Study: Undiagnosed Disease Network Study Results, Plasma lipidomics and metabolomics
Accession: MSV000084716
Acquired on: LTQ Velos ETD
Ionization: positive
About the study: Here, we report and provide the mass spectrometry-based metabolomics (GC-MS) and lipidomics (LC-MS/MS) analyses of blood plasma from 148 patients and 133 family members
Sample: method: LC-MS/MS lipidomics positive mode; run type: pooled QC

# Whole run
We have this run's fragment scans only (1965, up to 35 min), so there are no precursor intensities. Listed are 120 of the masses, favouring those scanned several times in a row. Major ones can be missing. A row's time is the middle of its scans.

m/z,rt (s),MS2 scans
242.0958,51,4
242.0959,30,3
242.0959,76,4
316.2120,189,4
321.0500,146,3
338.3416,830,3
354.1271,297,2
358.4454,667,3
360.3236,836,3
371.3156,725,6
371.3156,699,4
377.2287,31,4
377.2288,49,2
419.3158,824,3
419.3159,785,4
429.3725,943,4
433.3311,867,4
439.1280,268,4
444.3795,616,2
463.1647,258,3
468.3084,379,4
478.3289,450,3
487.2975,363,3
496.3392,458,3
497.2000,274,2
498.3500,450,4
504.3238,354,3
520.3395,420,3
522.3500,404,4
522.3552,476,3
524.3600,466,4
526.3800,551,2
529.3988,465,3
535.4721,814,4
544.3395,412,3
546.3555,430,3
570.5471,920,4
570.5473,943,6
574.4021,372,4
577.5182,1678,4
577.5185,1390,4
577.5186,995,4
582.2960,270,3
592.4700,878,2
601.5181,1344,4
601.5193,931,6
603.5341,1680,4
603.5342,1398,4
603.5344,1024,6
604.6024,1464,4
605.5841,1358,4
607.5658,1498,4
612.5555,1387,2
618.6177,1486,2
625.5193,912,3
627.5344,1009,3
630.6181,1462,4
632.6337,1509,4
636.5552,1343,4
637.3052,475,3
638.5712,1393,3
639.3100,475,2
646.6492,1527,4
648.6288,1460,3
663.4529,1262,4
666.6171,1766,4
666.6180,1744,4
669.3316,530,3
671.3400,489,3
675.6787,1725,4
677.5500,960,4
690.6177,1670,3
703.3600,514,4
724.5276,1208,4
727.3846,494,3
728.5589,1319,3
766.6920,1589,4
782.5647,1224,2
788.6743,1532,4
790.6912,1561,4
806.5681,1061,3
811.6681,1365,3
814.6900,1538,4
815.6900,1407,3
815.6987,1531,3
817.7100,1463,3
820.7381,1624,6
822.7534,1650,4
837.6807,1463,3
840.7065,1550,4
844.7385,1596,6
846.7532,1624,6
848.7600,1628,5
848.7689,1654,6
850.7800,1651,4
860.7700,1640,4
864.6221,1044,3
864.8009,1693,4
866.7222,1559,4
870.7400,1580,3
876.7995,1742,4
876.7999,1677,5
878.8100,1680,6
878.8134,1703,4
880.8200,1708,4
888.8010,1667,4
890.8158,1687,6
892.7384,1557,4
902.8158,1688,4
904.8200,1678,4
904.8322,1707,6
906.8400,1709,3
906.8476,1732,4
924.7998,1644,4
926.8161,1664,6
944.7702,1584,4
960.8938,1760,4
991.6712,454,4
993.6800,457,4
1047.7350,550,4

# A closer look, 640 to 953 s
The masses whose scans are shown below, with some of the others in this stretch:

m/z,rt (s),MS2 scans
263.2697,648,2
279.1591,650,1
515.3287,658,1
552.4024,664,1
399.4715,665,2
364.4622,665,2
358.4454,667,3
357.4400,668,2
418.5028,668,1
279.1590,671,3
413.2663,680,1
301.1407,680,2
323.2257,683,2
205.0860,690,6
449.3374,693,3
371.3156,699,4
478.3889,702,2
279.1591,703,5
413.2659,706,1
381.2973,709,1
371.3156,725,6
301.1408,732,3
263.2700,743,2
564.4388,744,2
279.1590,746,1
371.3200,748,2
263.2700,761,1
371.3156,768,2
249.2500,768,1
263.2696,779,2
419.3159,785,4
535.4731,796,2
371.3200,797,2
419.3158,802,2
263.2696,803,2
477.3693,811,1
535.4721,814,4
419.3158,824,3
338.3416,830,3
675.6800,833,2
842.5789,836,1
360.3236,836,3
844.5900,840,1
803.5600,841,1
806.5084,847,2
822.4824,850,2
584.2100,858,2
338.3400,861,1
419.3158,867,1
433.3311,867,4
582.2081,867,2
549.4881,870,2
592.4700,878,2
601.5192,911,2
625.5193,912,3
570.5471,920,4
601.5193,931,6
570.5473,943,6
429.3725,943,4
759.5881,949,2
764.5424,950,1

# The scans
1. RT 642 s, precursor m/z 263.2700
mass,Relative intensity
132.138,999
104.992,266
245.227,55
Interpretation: Best ion formula, uncertain: C14H35N2O2+. This scan alone may not settle the call. Estimated probability 0.70.
Peaks:
- 132.138 C7H18NO+

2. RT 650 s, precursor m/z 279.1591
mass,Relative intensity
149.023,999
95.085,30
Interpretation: Tentatively Dibutyl phthalate, CCCCOC(=O)c1ccccc1C(=O)OCCCC or a related isomer (C16H22O4, [M+H]+). Estimated probability 0.52. Class: Benzene and substituted derivatives.
Peaks:
- 149.023 C8H5O3+

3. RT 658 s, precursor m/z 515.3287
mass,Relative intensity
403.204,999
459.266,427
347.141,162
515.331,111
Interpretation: Likely formula C31H47O4P ([M+H]+, ion C31H48O4P+). Estimated probability 0.85.
Peaks:
- 347.141 C19H24O4P+
- 403.204 C23H32O4P+
- 459.266 C27H40O4P+
- 515.331 C31H48O4P+ (precursor)

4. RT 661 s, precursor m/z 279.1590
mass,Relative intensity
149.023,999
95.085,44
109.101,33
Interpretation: C16H22O4, seen as [M+H]+. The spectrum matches Dibutyl phthalate, CCCCOC(=O)c1ccccc1C(=O)OCCCC (MSI level 2). Stereochemistry is not determined. Compound class: Benzenoids / Benzene and substituted derivatives.
Peaks:
- 95.085 C7H11+
- 109.101 C8H13+
- 149.023 C8H5O3+

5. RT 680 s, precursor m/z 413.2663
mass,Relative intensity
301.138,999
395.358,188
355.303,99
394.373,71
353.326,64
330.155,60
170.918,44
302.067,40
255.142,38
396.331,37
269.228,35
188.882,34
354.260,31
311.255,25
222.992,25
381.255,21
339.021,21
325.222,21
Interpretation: Best ion formula, uncertain: C24H38NaO4+. This scan alone may not settle the call. Some main peaks are unassigned, so the spectrum may be mixed.

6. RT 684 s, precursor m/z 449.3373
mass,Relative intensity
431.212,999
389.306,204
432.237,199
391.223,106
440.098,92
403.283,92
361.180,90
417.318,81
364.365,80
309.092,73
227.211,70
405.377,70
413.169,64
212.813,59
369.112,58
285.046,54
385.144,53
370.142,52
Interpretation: Best ion formula, uncertain: C26H45N2O4+. This scan alone may not settle the call. Some main peaks are unassigned, so the spectrum may be mixed.

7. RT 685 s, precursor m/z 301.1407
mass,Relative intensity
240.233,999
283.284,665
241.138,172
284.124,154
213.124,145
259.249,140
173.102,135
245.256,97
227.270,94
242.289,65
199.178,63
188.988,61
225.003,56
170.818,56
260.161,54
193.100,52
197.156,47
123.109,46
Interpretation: Best ion formula, uncertain: C16H22NaO4+. Some main peaks are unassigned, so the spectrum may be mixed.

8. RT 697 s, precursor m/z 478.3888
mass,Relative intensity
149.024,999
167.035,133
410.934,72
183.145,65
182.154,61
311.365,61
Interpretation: The ion is C29H52NO4+. Estimated probability 0.95. Class: Benzene and substituted derivatives.
Peaks:
- 149.024 C8H5O3+
- 167.035 C8H7O4+
- 182.154 C11H20NO+

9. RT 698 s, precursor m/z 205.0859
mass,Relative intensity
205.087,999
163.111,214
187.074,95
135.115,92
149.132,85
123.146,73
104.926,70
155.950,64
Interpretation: The ion is C12H13O3+. This scan alone may not settle the call.

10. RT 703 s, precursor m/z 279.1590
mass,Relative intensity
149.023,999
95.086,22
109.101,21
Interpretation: The ion is C16H23O4+. Estimated probability 1.00. Class: Benzene and substituted derivatives.
Peaks:
- 149.023 C8H5O3+

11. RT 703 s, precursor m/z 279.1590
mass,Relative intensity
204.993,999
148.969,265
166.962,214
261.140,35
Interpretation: The ion is C16H23O4+. This scan alone may not settle the call. Some main peaks are unassigned, so the spectrum may be mixed.

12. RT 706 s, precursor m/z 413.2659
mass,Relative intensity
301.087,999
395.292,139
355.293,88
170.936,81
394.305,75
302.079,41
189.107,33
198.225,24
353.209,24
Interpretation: Best ion formula, uncertain: C24H38NaO4+. This scan alone may not settle the call. Some main peaks are unassigned, so the spectrum may be mixed.

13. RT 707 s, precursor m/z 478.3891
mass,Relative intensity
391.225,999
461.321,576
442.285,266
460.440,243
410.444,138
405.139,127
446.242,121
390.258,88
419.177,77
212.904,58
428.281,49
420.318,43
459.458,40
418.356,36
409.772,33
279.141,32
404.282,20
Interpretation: Best ion formula, uncertain: C29H52NO4+. This scan alone may not settle the call. Some main peaks are unassigned, so the spectrum may be mixed.

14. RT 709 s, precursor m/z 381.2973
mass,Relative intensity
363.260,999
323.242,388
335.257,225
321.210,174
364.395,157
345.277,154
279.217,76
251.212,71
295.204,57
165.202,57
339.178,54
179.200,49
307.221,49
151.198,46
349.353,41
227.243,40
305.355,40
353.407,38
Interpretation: Best ion formula, uncertain: C21H42NaO4+. This scan alone may not settle the call. Some main peaks are unassigned, so the spectrum may be mixed.

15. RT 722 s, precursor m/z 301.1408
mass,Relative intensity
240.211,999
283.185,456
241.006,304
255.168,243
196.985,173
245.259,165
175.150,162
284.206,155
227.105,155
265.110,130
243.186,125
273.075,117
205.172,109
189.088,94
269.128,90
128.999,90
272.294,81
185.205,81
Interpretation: Best ion formula, uncertain: C16H22NaO4+. Some main peaks are unassigned, so the spectrum may be mixed.

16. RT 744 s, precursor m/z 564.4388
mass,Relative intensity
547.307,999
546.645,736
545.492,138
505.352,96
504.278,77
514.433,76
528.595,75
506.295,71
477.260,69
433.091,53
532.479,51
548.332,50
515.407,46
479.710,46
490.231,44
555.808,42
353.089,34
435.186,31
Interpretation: The ion is C30H63NO6P+. This scan alone may not settle the call. Some main peaks are unassigned, so the spectrum may be mixed.

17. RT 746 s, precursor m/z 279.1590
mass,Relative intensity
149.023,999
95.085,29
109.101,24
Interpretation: Putatively Dibutyl phthalate (C16H22O4, [M+H]+): CCCCOC(=O)c1ccccc1C(=O)OCCCC A positional isomer or stereoisomer could give the same spectrum. Compound class: Benzene and substituted derivatives.
Peaks:
- 95.085 C7H11+
- 109.101 C8H13+
- 149.023 C8H5O3+

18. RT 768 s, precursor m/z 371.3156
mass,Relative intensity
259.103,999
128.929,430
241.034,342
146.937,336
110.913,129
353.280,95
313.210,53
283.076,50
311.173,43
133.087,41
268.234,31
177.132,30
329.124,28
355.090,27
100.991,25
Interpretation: The ion is C22H43O4+. This scan alone may not settle the call. Some main peaks are unassigned, so the spectrum may be mixed.

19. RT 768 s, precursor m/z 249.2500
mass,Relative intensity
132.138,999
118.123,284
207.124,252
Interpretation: No confident match or formula.

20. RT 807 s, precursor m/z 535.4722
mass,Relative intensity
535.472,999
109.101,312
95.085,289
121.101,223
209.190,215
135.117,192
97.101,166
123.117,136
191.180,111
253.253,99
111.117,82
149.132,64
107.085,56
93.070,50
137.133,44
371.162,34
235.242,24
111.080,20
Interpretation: The ion is C34H63O4+. Estimated probability 0.95. Class: Glycerolipids.
Peaks:
- 93.070 C7H9+
- 95.085 C7H11+
- 97.101 C7H13+
- 107.085 C8H11+
- 109.101 C8H13+
- 111.080 C7H11O+
- 111.117 C8H15+
- 121.101 C9H13+
- 123.117 C9H15+
- 135.117 C10H15+
- 137.133 C10H17+
- 149.132 C11H17+
- 191.180 C14H23+
- 209.190 C14H25O+
- 235.242 C17H31+
- 253.253 C17H33O+
- 535.472 C34H63O4+ (precursor)

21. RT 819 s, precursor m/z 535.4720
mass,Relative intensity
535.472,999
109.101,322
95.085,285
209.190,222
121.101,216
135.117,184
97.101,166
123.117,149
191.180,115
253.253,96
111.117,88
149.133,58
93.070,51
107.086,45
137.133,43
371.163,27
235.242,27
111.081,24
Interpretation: The ion is C34H63O4+. Estimated probability 0.95. Class: Glycerolipids.
Peaks:
- 93.070 C7H9+
- 95.085 C7H11+
- 97.101 C7H13+
- 107.086 C8H11+
- 109.101 C8H13+
- 111.081 C7H11O+
- 111.117 C8H15+
- 121.101 C9H13+
- 123.117 C9H15+
- 135.117 C10H15+
- 137.133 C10H17+
- 149.133 C11H17+
- 191.180 C14H23+
- 209.190 C14H25O+
- 235.242 C17H31+
- 253.253 C17H33O+
- 535.472 C34H63O4+ (precursor)

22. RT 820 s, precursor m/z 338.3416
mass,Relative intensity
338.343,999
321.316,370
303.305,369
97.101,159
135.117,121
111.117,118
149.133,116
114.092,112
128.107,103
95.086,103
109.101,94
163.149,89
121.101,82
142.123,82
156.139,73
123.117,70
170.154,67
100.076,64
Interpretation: [M+H]+ of FA 22:1 amide, C22H43NO; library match, given at the level the spectrum supports. Compound class: fatty acid amide.
Peaks:
- 97.101 C7H13+
- 109.101 C8H13+
- 111.117 C8H15+
- 114.092 C6H12NO+
- 121.101 C9H13+
- 123.117 C9H15+
- 128.107 C7H14NO+
- 135.117 C10H15+
- 142.123 C8H16NO+
- 149.133 C11H17+
- 156.139 C9H18NO+
- 163.149 C12H19+
- 170.154 C10H20NO+
- 303.305 C22H39+
- 321.316 C22H41O+
- 338.343 C22H44NO+ (precursor)

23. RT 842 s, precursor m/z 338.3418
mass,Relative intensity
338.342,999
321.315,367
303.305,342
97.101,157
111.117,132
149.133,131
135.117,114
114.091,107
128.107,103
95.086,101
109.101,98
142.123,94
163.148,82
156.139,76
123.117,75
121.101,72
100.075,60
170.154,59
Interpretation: C22H43NO, seen as [M+H]+: FA 22:1 amide. Double-bond position and branching are not determined. Compound class: fatty acid amide.
Peaks:
- 97.101 C7H13+
- 109.101 C8H13+
- 111.117 C8H15+
- 114.091 C6H12NO+
- 121.101 C9H13+
- 123.117 C9H15+
- 128.107 C7H14NO+
- 135.117 C10H15+
- 142.123 C8H16NO+
- 149.133 C11H17+
- 156.139 C9H18NO+
- 163.148 C12H19+
- 170.154 C10H20NO+
- 303.305 C22H39+
- 321.315 C22H41O+
- 338.342 C22H44NO+ (precursor)

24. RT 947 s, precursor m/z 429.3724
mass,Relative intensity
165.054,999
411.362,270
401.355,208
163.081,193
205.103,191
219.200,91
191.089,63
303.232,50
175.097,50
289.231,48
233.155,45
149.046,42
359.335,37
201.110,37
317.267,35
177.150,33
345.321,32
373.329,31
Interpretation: Best ion formula, uncertain: C29H49O2+. Some main peaks are unassigned, so the spectrum may be mixed.

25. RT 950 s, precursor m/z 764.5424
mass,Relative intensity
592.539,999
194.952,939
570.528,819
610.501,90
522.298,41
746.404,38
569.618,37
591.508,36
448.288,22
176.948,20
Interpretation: Best ion formula, uncertain: C40H79NO10P+.

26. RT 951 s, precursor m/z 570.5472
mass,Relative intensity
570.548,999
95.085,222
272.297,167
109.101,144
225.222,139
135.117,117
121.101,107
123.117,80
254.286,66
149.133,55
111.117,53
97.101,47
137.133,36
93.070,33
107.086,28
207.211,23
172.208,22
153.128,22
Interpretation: By mass alone: 153.128 C10H17O+, 149.133 C11H17+, 137.133 C10H17+, 135.117 C10H15+, 123.117 C9H15+, 121.101 C9H13+, 111.117 C8H15+, 109.101 C8H13+, 107.086 C8H11+, 97.101 C7H13+, 95.085 C7H11+, 93.070 C7H9+.

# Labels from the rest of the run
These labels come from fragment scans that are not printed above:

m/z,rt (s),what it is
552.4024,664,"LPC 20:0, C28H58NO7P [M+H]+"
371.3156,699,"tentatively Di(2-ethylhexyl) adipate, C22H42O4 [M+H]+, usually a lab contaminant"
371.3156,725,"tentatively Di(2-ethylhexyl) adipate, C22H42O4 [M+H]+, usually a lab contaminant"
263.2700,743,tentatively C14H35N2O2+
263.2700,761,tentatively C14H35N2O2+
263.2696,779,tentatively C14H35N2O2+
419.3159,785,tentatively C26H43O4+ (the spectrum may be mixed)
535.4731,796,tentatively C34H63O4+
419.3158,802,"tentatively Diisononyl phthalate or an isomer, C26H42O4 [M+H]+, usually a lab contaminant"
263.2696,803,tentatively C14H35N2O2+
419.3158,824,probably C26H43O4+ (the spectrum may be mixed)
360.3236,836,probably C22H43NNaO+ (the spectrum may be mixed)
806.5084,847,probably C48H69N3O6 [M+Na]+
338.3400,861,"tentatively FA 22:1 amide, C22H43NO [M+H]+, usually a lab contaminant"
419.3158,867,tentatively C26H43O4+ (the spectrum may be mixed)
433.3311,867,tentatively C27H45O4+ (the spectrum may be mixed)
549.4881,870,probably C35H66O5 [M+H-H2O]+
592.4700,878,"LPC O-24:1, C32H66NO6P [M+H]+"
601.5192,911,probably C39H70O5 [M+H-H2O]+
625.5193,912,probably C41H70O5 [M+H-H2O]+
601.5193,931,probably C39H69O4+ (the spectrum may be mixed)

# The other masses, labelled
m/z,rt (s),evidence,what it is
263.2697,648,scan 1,tentatively C14H35N2O2+
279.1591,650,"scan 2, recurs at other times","tentatively Dibutyl phthalate or an isomer, C16H22O4 [M+H]+, usually a lab contaminant (perhaps background, or a peak's tail)"
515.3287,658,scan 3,probably C31H47O4P [M+H]+
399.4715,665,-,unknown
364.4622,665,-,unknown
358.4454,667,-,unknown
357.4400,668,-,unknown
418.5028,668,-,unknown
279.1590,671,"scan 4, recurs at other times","putatively Dibutyl phthalate or an isomer, C16H22O4 [M+H]+, usually a lab contaminant (perhaps background, or a peak's tail)"
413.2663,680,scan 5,tentatively C24H38NaO4+ (the spectrum may be mixed)
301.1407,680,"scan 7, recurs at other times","tentatively C16H22NaO4+ (the spectrum may be mixed) (perhaps background, or a peak's tail)"
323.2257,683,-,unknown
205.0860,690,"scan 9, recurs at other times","probably C12H13O3+ (perhaps background, or a peak's tail)"
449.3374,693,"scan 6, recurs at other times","tentatively C26H45N2O4+ (the spectrum may be mixed) (perhaps background, or a peak's tail)"
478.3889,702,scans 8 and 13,C29H52NO4+
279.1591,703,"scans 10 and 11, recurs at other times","C16H23O4+ (perhaps background, or a peak's tail)"
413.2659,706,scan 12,tentatively C24H38NaO4+ (the spectrum may be mixed)
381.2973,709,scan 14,tentatively C21H42NaO4+ (the spectrum may be mixed)
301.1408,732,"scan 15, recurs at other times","tentatively C16H22NaO4+ (the spectrum may be mixed) (perhaps background, or a peak's tail)"
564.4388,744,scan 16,probably C30H63NO6P+ (the spectrum may be mixed)
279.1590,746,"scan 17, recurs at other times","putatively Dibutyl phthalate or an isomer, C16H22O4 [M+H]+, usually a lab contaminant (perhaps background, or a peak's tail)"
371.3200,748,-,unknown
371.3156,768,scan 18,probably C22H43O4+ (the spectrum may be mixed)
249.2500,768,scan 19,unknown
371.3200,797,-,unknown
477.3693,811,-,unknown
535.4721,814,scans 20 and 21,C34H63O4+
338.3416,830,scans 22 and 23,"putatively FA 22:1 amide, C22H43NO [M+H]+, usually a lab contaminant"
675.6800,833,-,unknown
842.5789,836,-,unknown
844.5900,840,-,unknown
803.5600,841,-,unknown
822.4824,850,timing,probably [M+K]+ of the molecule that gives 806.5084 (C48H69N3O6)
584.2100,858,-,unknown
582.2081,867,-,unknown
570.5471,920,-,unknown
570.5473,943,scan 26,unknown
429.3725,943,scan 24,tentatively C29H49O2+ (the spectrum may be mixed)
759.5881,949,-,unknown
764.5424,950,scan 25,tentatively C40H79NO10P+

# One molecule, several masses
- At 847 s, 2 masses probably come from one molecule, C48H69N3O6: 806.5084 [M+Na]+ and 822.4824 [M+K]+.